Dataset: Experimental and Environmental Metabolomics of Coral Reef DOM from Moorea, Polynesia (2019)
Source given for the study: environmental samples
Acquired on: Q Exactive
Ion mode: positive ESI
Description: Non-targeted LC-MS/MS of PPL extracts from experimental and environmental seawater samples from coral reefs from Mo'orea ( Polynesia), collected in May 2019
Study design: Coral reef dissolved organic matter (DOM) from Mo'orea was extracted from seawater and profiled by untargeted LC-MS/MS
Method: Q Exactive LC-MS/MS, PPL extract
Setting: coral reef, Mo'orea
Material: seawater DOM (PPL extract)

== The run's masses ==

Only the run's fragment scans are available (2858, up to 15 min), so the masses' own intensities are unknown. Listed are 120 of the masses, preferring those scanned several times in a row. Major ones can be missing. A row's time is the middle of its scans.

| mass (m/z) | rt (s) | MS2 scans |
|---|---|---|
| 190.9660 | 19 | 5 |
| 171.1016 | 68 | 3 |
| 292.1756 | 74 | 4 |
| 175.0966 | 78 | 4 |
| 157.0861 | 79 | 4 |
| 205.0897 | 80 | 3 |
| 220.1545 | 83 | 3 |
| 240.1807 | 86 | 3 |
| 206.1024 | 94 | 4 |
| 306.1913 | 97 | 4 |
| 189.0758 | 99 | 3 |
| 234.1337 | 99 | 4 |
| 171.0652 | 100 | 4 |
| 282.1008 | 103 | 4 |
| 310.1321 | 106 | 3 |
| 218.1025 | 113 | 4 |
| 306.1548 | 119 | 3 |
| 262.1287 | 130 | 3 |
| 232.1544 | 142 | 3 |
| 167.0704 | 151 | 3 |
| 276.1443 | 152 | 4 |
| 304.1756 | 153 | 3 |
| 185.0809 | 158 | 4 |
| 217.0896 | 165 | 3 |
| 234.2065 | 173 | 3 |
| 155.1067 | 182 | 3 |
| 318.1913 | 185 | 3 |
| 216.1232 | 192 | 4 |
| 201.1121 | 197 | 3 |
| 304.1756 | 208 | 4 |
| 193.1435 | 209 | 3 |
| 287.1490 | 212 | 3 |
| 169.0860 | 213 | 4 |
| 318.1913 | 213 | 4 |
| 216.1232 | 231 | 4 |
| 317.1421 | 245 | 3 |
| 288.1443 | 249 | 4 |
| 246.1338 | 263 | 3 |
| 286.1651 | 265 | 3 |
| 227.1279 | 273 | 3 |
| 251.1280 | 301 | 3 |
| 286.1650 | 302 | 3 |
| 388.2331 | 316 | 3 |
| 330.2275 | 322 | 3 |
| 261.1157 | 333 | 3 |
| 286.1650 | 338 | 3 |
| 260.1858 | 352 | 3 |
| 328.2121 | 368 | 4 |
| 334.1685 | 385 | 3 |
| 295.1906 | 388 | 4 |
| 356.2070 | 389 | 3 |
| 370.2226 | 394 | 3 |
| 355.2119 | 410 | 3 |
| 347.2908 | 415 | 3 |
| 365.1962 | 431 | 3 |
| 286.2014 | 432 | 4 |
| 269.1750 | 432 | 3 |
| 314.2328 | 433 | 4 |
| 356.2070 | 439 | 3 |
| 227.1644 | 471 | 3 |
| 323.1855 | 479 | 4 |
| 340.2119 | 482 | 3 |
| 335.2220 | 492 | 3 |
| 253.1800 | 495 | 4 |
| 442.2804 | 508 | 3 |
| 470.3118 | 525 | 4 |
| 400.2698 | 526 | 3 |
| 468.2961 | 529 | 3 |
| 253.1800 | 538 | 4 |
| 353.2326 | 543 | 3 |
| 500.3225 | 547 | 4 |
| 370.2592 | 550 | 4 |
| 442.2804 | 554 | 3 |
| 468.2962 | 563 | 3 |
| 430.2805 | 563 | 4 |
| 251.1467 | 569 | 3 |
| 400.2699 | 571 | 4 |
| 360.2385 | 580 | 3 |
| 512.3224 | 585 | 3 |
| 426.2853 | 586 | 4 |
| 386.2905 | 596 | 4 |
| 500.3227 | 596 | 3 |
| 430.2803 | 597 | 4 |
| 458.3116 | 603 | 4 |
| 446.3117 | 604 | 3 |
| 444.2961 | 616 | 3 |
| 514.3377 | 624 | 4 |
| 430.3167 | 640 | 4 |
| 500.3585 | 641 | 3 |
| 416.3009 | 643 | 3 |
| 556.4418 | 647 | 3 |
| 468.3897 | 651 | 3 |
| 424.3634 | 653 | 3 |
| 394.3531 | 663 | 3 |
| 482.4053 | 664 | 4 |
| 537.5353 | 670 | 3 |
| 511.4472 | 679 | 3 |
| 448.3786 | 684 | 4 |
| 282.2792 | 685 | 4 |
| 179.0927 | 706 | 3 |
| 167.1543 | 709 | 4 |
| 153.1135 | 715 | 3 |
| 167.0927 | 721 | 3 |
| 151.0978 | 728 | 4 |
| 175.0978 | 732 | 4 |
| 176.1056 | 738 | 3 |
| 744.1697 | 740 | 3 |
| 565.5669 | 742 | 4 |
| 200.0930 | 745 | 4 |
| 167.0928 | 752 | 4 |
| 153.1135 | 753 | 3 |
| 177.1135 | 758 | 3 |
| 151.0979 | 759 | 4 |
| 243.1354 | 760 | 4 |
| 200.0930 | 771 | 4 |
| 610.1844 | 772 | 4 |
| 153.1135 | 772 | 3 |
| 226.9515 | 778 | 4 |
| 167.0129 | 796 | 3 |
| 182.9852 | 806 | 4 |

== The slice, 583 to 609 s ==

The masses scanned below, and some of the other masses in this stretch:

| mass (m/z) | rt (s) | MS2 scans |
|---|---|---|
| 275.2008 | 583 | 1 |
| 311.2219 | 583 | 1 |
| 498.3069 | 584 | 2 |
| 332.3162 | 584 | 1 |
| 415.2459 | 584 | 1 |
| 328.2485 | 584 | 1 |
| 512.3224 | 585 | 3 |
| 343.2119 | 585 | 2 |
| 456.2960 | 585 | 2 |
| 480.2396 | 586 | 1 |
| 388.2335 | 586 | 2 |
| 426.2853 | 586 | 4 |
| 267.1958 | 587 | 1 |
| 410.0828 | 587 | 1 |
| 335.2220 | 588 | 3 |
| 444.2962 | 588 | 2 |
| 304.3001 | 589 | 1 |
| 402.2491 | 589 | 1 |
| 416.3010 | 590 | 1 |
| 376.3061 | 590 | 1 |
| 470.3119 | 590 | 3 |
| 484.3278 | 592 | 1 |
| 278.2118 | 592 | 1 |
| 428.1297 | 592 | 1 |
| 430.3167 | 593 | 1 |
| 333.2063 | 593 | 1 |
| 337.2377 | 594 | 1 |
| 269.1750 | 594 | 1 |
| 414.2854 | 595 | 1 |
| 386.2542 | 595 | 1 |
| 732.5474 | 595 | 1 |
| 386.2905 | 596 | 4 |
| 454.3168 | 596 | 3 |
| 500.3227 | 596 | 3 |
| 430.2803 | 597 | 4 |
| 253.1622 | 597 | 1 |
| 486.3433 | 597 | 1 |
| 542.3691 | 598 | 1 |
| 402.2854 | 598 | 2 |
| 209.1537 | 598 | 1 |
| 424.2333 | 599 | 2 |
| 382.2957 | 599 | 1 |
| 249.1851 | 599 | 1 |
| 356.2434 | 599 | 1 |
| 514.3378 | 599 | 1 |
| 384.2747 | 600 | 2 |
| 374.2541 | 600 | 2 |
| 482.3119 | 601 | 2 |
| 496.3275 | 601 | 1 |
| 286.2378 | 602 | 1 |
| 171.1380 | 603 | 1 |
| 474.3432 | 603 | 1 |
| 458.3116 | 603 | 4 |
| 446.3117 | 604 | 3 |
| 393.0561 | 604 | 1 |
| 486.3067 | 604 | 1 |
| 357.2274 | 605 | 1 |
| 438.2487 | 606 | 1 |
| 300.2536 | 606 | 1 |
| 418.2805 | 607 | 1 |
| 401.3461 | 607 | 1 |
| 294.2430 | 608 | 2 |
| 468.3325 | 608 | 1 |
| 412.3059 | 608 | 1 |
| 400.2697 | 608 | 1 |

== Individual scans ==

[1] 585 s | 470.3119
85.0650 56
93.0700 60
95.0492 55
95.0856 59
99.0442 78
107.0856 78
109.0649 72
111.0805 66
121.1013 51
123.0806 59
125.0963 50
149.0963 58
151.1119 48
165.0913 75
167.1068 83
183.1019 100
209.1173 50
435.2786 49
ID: Ion C25H44NO7+, likely [M+NH4]+ of C25H40O7; structure open. Estimated probability 0.90.
Peak assignments: 85.0650: C5H9O+; 93.0700: C7H9+; 95.0492: C6H7O+; 95.0856: C7H11+; 99.0442: C5H7O2+; 107.0856: C8H11+; 109.0649: C7H9O+; 111.0805: C7H11O+; 125.0963: C8H13O+; 151.1119: C10H15O+; 167.1068: C10H15O2+; 183.1019: C10H15O3+; 209.1173: C12H17O3+

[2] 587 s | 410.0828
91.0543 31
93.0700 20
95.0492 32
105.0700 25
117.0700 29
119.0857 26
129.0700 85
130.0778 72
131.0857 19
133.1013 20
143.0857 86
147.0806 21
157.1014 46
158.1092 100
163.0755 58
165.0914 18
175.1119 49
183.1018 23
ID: By mass alone: 157.1014 C12H13+, 143.0857 C11H11+, 131.0857 C10H11+, 129.0700 C10H9+, 119.0857 C9H11+, 117.0700 C9H9+, 105.0700 C8H9+, 95.0492 C6H7O+, 93.0700 C7H9+, 91.0543 C7H7+. No formula scored well. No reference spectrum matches.

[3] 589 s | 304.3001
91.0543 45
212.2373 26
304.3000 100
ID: Benzododecinium, CCCCCCCCCCCC[N+](C)(C)Cc1ccccc1 or a close isomer (C21H38N, [M]+). Estimated probability 0.97. Likely class: Benzene and substituted derivatives.
Peak assignments: 91.0543: C7H7+; 212.2373: C14H30N+ (C7H8 lost); 304.3000: C21H38N+ precursor

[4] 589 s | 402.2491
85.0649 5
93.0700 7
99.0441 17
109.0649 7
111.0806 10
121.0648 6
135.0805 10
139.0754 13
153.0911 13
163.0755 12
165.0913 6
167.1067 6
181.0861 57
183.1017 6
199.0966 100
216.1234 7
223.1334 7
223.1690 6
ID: Ion formula probably C20H36NO7+. Estimated probability 0.59.
Peak assignments: 85.0649: C5H9O+; 93.0700: C7H9+; 99.0441: C5H7O2+; 109.0649: C7H9O+; 111.0806: C7H11O+; 121.0648: C8H9O+; 163.0755: C10H11O2+; 167.1067: C10H15O2+; 181.0861: C10H13O3+; 183.1017: C10H15O3+; 199.0966: C10H15O4+; 216.1234: C10H18NO4+; 223.1334: C13H19O3+; 223.1690: C14H23O2+

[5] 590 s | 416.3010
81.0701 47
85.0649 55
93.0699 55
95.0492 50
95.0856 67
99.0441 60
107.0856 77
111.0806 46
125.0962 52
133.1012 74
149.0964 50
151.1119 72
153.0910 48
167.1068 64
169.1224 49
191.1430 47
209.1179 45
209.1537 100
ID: Ion C22H42NO6+, likely [M+NH4]+ of C22H38O6; structure open. Estimated probability 0.84.
Peak assignments: 81.0701: C6H9+; 85.0649: C5H9O+; 93.0699: C7H9+; 95.0492: C6H7O+; 95.0856: C7H11+; 99.0441: C5H7O2+; 107.0856: C8H11+; 111.0806: C7H11O+; 125.0962: C8H13O+; 151.1119: C10H15O+; 167.1068: C10H15O2+; 169.1224: C10H17O2+; 191.1430: C13H19O+; 209.1179: C12H17O3+; 209.1537: C13H21O2+

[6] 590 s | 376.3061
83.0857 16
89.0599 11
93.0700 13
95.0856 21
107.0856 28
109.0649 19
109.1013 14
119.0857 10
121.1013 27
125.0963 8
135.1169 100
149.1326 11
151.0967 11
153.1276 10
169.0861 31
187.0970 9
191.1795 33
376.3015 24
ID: Ion C20H42NO5+, likely [M+NH4]+ of C20H38O5; structure open. Estimated probability 0.85.
Peak assignments: 83.0857: C6H11+; 93.0700: C7H9+; 95.0856: C7H11+; 107.0856: C8H11+; 109.0649: C7H9O+; 109.1013: C8H13+; 119.0857: C9H11+; 125.0963: C8H13O+; 135.1169: C10H15+; 149.1326: C11H17+; 151.0967: C6H15O4+; 153.1276: C10H17O+; 169.0861: C9H13O3+; 187.0970: C9H15O4+; 191.1795: C14H23+

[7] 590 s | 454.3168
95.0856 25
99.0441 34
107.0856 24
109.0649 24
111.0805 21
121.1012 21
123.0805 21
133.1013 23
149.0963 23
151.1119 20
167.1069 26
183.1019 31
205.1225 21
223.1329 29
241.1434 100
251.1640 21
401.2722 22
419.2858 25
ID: Ion C25H44NO6+, likely [M+NH4]+ of C25H40O6; structure open. Estimated probability 0.88.
Peak assignments: 95.0856: C7H11+; 99.0441: C5H7O2+; 107.0856: C8H11+; 109.0649: C7H9O+; 111.0805: C7H11O+; 151.1119: C10H15O+; 167.1069: C10H15O2+; 183.1019: C10H15O3+; 205.1225: C13H17O2+; 223.1329: C13H19O3+; 241.1434: C13H21O4+; 251.1640: C15H23O3+

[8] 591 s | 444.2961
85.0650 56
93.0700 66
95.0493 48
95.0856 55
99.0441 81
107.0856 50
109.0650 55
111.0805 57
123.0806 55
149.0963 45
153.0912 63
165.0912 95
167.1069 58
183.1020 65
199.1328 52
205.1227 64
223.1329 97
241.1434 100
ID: Ion C23H42NO7+, likely [M+NH4]+ of C23H38O7; structure open. Estimated probability 0.92.
Peak assignments: 85.0650: C5H9O+; 93.0700: C7H9+; 95.0493: C6H7O+; 95.0856: C7H11+; 99.0441: C5H7O2+; 107.0856: C8H11+; 109.0650: C7H9O+; 111.0805: C7H11O+; 167.1069: C10H15O2+; 183.1020: C10H15O3+; 199.1328: C11H19O3+; 205.1227: C13H17O2+; 223.1329: C13H19O3+; 241.1434: C13H21O4+

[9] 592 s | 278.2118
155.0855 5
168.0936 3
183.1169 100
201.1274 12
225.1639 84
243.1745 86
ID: Ion C17H28NO2+, likely [M+NH4]+ of C17H24O2; structure open. Estimated probability 0.74.
Peak assignments: 183.1169: C14H15+; 201.1274: C14H17O+; 225.1639: C17H21+ (2 H2O + NH3 lost); 243.1745: C17H23O+ (H2O + NH3 lost)

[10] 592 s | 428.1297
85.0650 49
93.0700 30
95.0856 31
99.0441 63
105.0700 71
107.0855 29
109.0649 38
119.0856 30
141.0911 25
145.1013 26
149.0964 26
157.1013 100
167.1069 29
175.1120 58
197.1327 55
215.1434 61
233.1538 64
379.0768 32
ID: Tentative formulas, best first: C17H22N3O10+, score 0.78. Top candidate: [M+H]+ of C17H21N3O10. Assuming C17H22N3O10+: assigned product ions: 379.0768 C16H15N2O9+, 233.1538 C15H21O2+, 215.1434 C15H19O+, 197.1327 C15H17+, 175.1120 C12H15O+, 167.1069 C10H15O2+, 157.1013 C12H13+, 145.1013 C11H13+, 141.0911 C8H13O2+, 119.0856 C9H11+, 109.0649 C7H9O+, 107.0855 C8H11+, 105.0700 C8H9+, 99.0441 C5H7O2+, 95.0856 C7H11+, 93.0700 C7H9+, 85.0650 C5H9O+. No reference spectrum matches.

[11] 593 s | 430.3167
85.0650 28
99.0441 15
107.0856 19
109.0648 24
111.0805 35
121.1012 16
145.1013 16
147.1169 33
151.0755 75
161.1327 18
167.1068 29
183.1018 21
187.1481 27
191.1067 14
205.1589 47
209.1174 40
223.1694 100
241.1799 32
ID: Tentative formulas, best first: C23H44NO6+, score 0.88. Assuming C23H44NO6+: fragment formulas: 241.1799 C14H25O3+, 223.1694 C14H23O2+, 209.1174 C12H17O3+, 205.1589 C14H21O+, 191.1067 C12H15O2+, 187.1481 C14H19+, 183.1018 C10H15O3+, 167.1068 C10H15O2+, 161.1327 C12H17+, 151.0755 C9H11O2+, 147.1169 C11H15+, 145.1013 C11H13+, 111.0805 C7H11O+, 109.0648 C7H9O+, 107.0856 C8H11+, 99.0441 C5H7O2+, 85.0650 C5H9O+. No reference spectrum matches.

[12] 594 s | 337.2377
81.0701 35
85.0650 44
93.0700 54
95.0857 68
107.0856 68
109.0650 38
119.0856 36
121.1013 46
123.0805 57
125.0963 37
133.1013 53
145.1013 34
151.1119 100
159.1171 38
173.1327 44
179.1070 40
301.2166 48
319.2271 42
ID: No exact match. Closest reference: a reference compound, CC1=C(CCC(C)CC(=O)O)C2(C)CCCC(C)(C)C2C(=O)C1 ([M+H]+ 321.2424), shifted by +15.9949 (+O). So [M+H]+ of C20H32O4. Treat the relationship as a lead only.
Peak assignments: 81.0701: C6H9+; 93.0700: C7H9+; 95.0857: C7H11+; 107.0856: C8H11+; 109.0650: C7H9O+; 119.0856: C9H11+; 125.0963: C8H13O+; 145.1013: C11H13+; 151.1119: C10H15O+; 159.1171: C12H15+; 173.1327: C13H17+; 179.1070: C11H15O2+; 301.2166: C20H29O2+ (2 H2O lost); 319.2271: C20H31O3+ (H2O lost)

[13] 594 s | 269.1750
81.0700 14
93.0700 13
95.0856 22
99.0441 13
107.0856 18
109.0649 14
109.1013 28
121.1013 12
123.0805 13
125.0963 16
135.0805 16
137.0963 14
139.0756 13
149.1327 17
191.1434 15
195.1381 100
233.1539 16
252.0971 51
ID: The ion is C15H25O4+. Estimated probability 0.99.
Peak assignments: 81.0700: C6H9+; 93.0700: C7H9+; 95.0856: C7H11+; 99.0441: C5H7O2+; 107.0856: C8H11+; 109.0649: C7H9O+; 109.1013: C8H13+; 125.0963: C8H13O+; 137.0963: C9H13O+; 149.1327: C11H17+; 191.1434: C13H19O+ (C2H6O3 lost); 195.1381: C12H19O2+ (C3H6O2 lost); 233.1539: C15H21O2+ (2 H2O lost)

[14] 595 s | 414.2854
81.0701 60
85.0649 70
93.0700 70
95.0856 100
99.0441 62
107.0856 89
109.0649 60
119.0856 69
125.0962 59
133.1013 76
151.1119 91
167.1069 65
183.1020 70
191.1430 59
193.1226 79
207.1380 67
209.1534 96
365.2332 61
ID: The ion is C22H40NO6+. Estimated probability 1.00.
Peak assignments: 81.0701: C6H9+; 85.0649: C5H9O+; 93.0700: C7H9+; 95.0856: C7H11+; 99.0441: C5H7O2+; 107.0856: C8H11+; 109.0649: C7H9O+; 119.0856: C9H11+; 125.0962: C8H13O+; 151.1119: C10H15O+; 167.1069: C10H15O2+; 183.1020: C10H15O3+; 191.1430: C13H19O+; 193.1226: C12H17O2+; 207.1380: C13H19O2+; 209.1534: C13H21O2+; 365.2332: C21H33O5+

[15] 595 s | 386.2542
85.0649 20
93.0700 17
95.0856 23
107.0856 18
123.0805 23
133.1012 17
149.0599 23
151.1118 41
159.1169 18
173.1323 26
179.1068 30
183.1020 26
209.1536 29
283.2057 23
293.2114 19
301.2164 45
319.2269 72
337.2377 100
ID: Ion formula probably C20H36NO6+. Estimated probability 0.80.
Peak assignments: 85.0649: C5H9O+; 93.0700: C7H9+; 95.0856: C7H11+; 107.0856: C8H11+; 149.0599: C9H9O2+; 151.1118: C10H15O+; 159.1169: C12H15+; 173.1323: C13H17+; 179.1068: C11H15O2+; 183.1020: C10H15O3+; 209.1536: C13H21O2+; 293.2114: C18H29O3+ (C2H7NO3 lost)

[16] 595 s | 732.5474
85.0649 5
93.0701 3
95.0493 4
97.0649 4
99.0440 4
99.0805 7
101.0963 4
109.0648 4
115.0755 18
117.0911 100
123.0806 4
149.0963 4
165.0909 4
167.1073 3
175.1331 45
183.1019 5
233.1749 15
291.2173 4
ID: [M+NH4]+ of C36H74O13; best candidate, uncertain: PPG (12), CC(O)COC(C)COC(C)COC(C)COC(C)COC(C)COC(C)COC(C)COC(C)COC(C)COC(C)COC(C)CO. Estimated probability 0.66. Likely class: Organooxygen compounds.
Ranked candidates for C36H74O13 [M+NH4]+: PPG (12), CC(O)COC(C)COC(C)COC(C)COC(C)COC(C)COC(C)COC(C)COC(C)COC(C)COC(C)COC(C)CO, p=0.66; OCCCOCCCOCCCOCCCOCCCOCCCOCCCOCCCOCCCOCCCOCCCOCCCO, p=0.05; something else, p=0.29
Peak assignments: 85.0649: C5H9O+; 95.0493: C6H7O+; 97.0649: C6H9O+; 99.0440: C5H7O2+; 99.0805: C6H11O+; 109.0648: C7H9O+; 115.0755: C6H11O2+; 117.0911: C6H13O2+; 175.1331: C9H19O3+; 183.1019: C10H15O3+; 233.1749: C12H25O4+

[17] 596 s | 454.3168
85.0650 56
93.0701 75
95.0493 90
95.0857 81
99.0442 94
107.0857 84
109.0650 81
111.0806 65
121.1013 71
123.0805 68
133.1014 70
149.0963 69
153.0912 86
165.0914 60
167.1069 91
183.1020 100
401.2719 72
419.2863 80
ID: Ion C25H44NO6+, likely [M+NH4]+ of C25H40O6; structure open. Estimated probability 0.86.
Peak assignments: 85.0650: C5H9O+; 93.0701: C7H9+; 95.0493: C6H7O+; 95.0857: C7H11+; 99.0442: C5H7O2+; 107.0857: C8H11+; 109.0650: C7H9O+; 111.0806: C7H11O+; 167.1069: C10H15O2+; 183.1020: C10H15O3+

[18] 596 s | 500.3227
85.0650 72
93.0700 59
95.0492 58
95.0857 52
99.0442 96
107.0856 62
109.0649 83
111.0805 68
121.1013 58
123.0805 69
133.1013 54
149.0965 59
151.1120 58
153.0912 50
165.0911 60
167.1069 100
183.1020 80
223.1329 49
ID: Ion C26H46NO8+, likely [M+NH4]+ of C26H42O8; structure open. Estimated probability 0.87.
Peak assignments: 85.0650: C5H9O+; 93.0700: C7H9+; 95.0492: C6H7O+; 95.0857: C7H11+; 99.0442: C5H7O2+; 107.0856: C8H11+; 109.0649: C7H9O+; 111.0805: C7H11O+; 151.1120: C10H15O+; 167.1069: C10H15O2+; 183.1020: C10H15O3+; 223.1329: C13H19O3+

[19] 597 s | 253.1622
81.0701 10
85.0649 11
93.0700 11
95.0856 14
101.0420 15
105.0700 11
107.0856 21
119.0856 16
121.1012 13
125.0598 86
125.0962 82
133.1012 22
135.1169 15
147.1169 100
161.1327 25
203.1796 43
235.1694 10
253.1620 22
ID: Ion formula probably C15H25OS+. Estimated probability 0.75.
Peak assignments: 81.0701: C6H9+; 85.0649: C5H9O+; 93.0700: C7H9+; 95.0856: C7H11+; 101.0420: C5H9S+; 105.0700: C8H9+; 107.0856: C8H11+; 119.0856: C9H11+; 125.0962: C8H13O+; 135.1169: C10H15+; 147.1169: C11H15+; 161.1327: C12H17+ (C3H8OS lost); 203.1796: C15H23+ (H2OS lost); 253.1620: C15H25OS+ precursor

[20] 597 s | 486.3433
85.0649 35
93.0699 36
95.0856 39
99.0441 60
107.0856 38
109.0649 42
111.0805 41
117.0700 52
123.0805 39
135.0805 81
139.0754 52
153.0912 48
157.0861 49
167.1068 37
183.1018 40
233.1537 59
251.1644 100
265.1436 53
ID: Ion C26H48NO7+, likely [M+NH4]+ of C26H44O7; structure open. Estimated probability 0.97.
Peak assignments: 85.0649: C5H9O+; 93.0699: C7H9+; 95.0856: C7H11+; 99.0441: C5H7O2+; 107.0856: C8H11+; 109.0649: C7H9O+; 111.0805: C7H11O+; 117.0700: C9H9+; 157.0861: C8H13O3+; 167.1068: C10H15O2+; 183.1018: C10H15O3+; 233.1537: C15H21O2+; 251.1644: C15H23O3+; 265.1436: C15H21O4+

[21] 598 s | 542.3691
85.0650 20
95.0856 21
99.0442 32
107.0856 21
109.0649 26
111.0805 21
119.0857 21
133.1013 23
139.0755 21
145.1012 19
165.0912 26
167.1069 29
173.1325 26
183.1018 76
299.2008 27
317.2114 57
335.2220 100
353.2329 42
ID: Ion C29H52NO8+, likely [M+NH4]+ of C29H48O8; structure open. Estimated probability 0.87.
Peak assignments: 85.0650: C5H9O+; 95.0856: C7H11+; 99.0442: C5H7O2+; 107.0856: C8H11+; 109.0649: C7H9O+; 111.0805: C7H11O+; 119.0857: C9H11+; 145.1012: C11H13+; 167.1069: C10H15O2+; 173.1325: C13H17+; 183.1018: C10H15O3+; 335.2220: C20H31O4+; 353.2329: C20H33O5+

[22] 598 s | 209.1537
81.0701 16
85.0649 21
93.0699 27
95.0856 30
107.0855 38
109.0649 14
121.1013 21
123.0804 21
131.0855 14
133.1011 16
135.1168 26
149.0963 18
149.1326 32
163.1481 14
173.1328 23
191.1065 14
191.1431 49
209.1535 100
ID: The ion is C13H21O2+. Estimated probability 1.00.
Peak assignments: 81.0701: C6H9+; 85.0649: C5H9O+; 93.0699: C7H9+; 95.0856: C7H11+; 107.0855: C8H11+; 109.0649: C7H9O+; 131.0855: C10H11+; 135.1168: C10H15+ (C3H6O2 lost); 149.1326: C11H17+ (C2H4O2 lost); 163.1481: C12H19+ (CH2O2 lost); 173.1328: C13H17+ (2 H2O lost); 191.1431: C13H19O+ (H2O lost); 209.1535: C13H21O2+ precursor

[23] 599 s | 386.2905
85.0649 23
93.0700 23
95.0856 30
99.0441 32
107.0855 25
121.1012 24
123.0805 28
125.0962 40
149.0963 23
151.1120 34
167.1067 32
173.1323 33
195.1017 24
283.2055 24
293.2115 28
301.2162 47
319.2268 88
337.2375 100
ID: The ion is C21H40NO5+. Estimated probability 0.99.
Peak assignments: 85.0649: C5H9O+; 93.0700: C7H9+; 95.0856: C7H11+; 99.0441: C5H7O2+; 107.0855: C8H11+; 125.0962: C8H13O+; 151.1120: C10H15O+; 167.1067: C10H15O2+; 173.1323: C13H17+; 195.1017: C11H15O3+; 283.2055: C20H27O+; 293.2115: C18H29O3+; 301.2162: C20H29O2+; 319.2268: C20H31O3+; 337.2375: C20H33O4+

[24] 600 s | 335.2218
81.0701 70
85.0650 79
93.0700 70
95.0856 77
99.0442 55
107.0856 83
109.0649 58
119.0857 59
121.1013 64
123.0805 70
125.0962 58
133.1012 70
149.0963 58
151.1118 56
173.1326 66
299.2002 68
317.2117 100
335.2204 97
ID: The ion is C20H31O4+. Estimated probability 1.00.
Peak assignments: 81.0701: C6H9+; 85.0650: C5H9O+; 93.0700: C7H9+; 95.0856: C7H11+; 99.0442: C5H7O2+; 107.0856: C8H11+; 109.0649: C7H9O+; 119.0857: C9H11+; 125.0962: C8H13O+; 151.1118: C10H15O+; 173.1326: C13H17+; 299.2002: C20H27O2+ (2 H2O lost); 317.2117: C20H29O3+ (H2O lost); 335.2204: C20H31O4+ precursor

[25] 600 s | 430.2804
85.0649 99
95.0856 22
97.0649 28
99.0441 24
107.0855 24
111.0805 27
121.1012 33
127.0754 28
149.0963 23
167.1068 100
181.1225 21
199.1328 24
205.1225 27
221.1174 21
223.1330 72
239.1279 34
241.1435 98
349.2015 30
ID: Ion C22H40NO7+, likely [M+NH4]+ of C22H36O7; structure open. Estimated probability 0.89.
Peak assignments: 85.0649: C5H9O+; 95.0856: C7H11+; 97.0649: C6H9O+; 99.0441: C5H7O2+; 107.0855: C8H11+; 111.0805: C7H11O+; 127.0754: C7H11O2+; 167.1068: C10H15O2+; 181.1225: C11H17O2+; 199.1328: C11H19O3+; 205.1225: C13H17O2+; 221.1174: C13H17O3+; 223.1330: C13H19O3+; 239.1279: C13H19O4+; 241.1435: C13H21O4+; 349.2015: C20H29O5+

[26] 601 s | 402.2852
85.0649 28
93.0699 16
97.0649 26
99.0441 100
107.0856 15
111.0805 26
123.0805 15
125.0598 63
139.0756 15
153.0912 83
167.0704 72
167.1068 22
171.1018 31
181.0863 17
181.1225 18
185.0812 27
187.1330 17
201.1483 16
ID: Ion C21H40NO6+, likely [M+NH4]+ of C21H36O6; structure open. Estimated probability 0.83.
Ranked candidates for C21H36O6 [M+NH4]+: CCC1C(O)CC2(OC1C)OC(C(C)C=CCCC(=O)O)C(C)C(O)C2C (in silico), p=0.07; CCCC(=O)CC1CCC(C(C)C(O)C(C)C2CCC(C(C)C(=O)O)O2)O1, p=0.06; CCC1OC(=O)C(C)C(O)C(C)C(O)C(C)CC(C)C(=O)C(C)C(=O)C1C (in silico), p=0.05; CCCCC(=O)C=C(C)CC1OCC(CC2OC2C(C)C(C)O)C(O)C1O, p=0.04; something else, p=0.78
Peak assignments: 85.0649: C5H9O+; 93.0699: C7H9+; 97.0649: C6H9O+; 99.0441: C5H7O2+; 107.0856: C8H11+; 111.0805: C7H11O+; 167.0704: C9H11O3+; 167.1068: C10H15O2+; 171.1018: C9H15O3+; 181.0863: C10H13O3+; 181.1225: C11H17O2+; 185.0812: C9H13O4+; 187.1330: C10H19O3+; 201.1483: C11H21O3+

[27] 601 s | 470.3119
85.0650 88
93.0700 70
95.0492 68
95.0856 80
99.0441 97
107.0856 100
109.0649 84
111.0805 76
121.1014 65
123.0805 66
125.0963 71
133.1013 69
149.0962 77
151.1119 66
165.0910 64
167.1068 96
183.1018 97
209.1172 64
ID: The ion is C25H44NO7+. Estimated probability 0.94.
Peak assignments: 85.0650: C5H9O+; 93.0700: C7H9+; 95.0492: C6H7O+; 95.0856: C7H11+; 99.0441: C5H7O2+; 107.0856: C8H11+; 109.0649: C7H9O+; 111.0805: C7H11O+; 125.0963: C8H13O+; 151.1119: C10H15O+; 167.1068: C10H15O2+; 183.1018: C10H15O3+; 209.1172: C12H17O3+

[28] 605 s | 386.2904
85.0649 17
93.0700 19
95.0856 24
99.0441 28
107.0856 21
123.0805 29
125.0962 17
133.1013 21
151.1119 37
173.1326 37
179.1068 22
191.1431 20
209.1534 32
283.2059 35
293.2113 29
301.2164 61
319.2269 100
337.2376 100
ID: The ion is C21H40NO5+. Estimated probability 0.99.
Peak assignments: 85.0649: C5H9O+; 93.0700: C7H9+; 95.0856: C7H11+; 99.0441: C5H7O2+; 107.0856: C8H11+; 125.0962: C8H13O+; 151.1119: C10H15O+; 173.1326: C13H17+; 179.1068: C11H15O2+; 191.1431: C13H19O+; 209.1534: C13H21O2+; 283.2059: C20H27O+; 293.2113: C18H29O3+; 301.2164: C20H29O2+; 319.2269: C20H31O3+; 337.2376: C20H33O4+

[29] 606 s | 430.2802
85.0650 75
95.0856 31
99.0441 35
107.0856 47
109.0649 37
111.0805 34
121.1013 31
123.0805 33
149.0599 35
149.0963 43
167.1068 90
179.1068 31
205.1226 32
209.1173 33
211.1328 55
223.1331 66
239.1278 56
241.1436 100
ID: Ion C22H40NO7+, likely [M+NH4]+ of C22H36O7; structure open. Estimated probability 0.95.
Peak assignments: 85.0650: C5H9O+; 95.0856: C7H11+; 99.0441: C5H7O2+; 107.0856: C8H11+; 109.0649: C7H9O+; 111.0805: C7H11O+; 149.0599: C9H9O2+; 167.1068: C10H15O2+; 179.1068: C11H15O2+; 205.1226: C13H17O2+; 209.1173: C12H17O3+; 211.1328: C12H19O3+; 223.1331: C13H19O3+; 239.1278: C13H19O4+; 241.1436: C13H21O4+

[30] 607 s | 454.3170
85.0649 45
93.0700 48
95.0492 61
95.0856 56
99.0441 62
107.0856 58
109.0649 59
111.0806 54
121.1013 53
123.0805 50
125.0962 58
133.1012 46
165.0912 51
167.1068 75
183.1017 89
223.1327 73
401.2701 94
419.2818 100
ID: Ion C25H44NO6+, likely [M+NH4]+ of C25H40O6; structure open. Estimated probability 0.87.
Peak assignments: 85.0649: C5H9O+; 93.0700: C7H9+; 95.0492: C6H7O+; 95.0856: C7H11+; 99.0441: C5H7O2+; 107.0856: C8H11+; 109.0649: C7H9O+; 111.0806: C7H11O+; 125.0962: C8H13O+; 167.1068: C10H15O2+; 183.1017: C10H15O3+; 223.1327: C13H19O3+; 401.2701: C25H37O4+ (2 H2O + NH3 lost)

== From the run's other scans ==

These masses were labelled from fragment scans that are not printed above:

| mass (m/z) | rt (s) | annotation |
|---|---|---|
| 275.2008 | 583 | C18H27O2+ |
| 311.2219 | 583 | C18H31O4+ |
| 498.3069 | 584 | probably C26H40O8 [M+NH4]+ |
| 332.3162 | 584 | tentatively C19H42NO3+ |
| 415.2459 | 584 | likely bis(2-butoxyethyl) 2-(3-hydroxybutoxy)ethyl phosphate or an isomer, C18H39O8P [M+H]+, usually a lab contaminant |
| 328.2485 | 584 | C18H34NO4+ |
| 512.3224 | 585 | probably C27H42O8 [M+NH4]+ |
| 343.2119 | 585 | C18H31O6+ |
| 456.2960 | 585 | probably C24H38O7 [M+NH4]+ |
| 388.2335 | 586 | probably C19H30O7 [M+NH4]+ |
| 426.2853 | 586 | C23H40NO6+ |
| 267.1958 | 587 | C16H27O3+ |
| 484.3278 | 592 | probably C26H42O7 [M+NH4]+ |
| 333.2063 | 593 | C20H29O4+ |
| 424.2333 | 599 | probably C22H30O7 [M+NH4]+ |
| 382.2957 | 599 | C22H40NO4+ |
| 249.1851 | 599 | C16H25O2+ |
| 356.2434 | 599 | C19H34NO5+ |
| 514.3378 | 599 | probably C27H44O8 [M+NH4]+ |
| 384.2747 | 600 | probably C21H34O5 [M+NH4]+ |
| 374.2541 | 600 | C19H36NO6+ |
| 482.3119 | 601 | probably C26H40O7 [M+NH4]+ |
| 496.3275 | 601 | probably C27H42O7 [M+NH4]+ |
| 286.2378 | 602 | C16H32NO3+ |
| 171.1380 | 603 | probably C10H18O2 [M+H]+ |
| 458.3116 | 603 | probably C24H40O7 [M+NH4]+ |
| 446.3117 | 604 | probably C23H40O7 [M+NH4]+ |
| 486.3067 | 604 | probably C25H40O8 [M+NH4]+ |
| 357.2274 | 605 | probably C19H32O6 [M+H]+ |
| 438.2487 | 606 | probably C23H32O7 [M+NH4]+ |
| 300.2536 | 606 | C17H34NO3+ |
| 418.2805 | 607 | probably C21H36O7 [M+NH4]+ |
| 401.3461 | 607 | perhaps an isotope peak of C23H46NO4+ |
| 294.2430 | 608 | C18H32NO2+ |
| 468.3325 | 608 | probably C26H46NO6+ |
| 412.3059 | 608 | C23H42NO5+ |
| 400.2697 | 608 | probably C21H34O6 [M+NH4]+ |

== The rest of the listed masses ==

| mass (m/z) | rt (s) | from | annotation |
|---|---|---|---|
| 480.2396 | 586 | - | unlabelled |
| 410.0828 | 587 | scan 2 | unlabelled |
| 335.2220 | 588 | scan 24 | C20H31O4+ |
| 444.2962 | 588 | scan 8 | probably C23H38O7 [M+NH4]+ |
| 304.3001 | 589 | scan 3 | Benzododecinium or an isomer, C21H38N [M]+, usually a lab contaminant |
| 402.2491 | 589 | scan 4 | tentatively C20H36NO7+ |
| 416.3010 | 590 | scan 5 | probably C22H38O6 [M+NH4]+ |
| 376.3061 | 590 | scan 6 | probably C20H38O5 [M+NH4]+ |
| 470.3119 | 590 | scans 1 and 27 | probably C25H40O7 [M+NH4]+ |
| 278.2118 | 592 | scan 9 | probably C17H24O2 [M+NH4]+ |
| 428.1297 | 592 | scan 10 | unlabelled |
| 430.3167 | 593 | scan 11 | unlabelled |
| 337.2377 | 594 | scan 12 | probably C20H32O4 [M+H]+ |
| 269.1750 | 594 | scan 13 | C15H25O4+ |
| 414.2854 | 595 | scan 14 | C22H40NO6+ |
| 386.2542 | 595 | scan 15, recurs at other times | tentatively C20H36NO6+ (perhaps background, or a peak's tail) |
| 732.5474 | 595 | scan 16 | tentatively PPG (12), C36H74O13 [M+NH4]+, usually a lab contaminant |
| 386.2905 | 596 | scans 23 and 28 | C21H40NO5+ |
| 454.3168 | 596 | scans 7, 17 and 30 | probably C25H40O6 [M+NH4]+ |
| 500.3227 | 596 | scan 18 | probably C26H42O8 [M+NH4]+ |
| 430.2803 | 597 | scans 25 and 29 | probably C22H36O7 [M+NH4]+ |
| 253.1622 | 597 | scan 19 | tentatively C15H25OS+ |
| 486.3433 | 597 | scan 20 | probably C26H44O7 [M+NH4]+ |
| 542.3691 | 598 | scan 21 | probably C29H48O8 [M+NH4]+ |
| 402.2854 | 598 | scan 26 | probably C21H36O6 [M+NH4]+ |
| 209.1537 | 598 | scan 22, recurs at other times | C13H21O2+ (perhaps background, or a peak's tail) |
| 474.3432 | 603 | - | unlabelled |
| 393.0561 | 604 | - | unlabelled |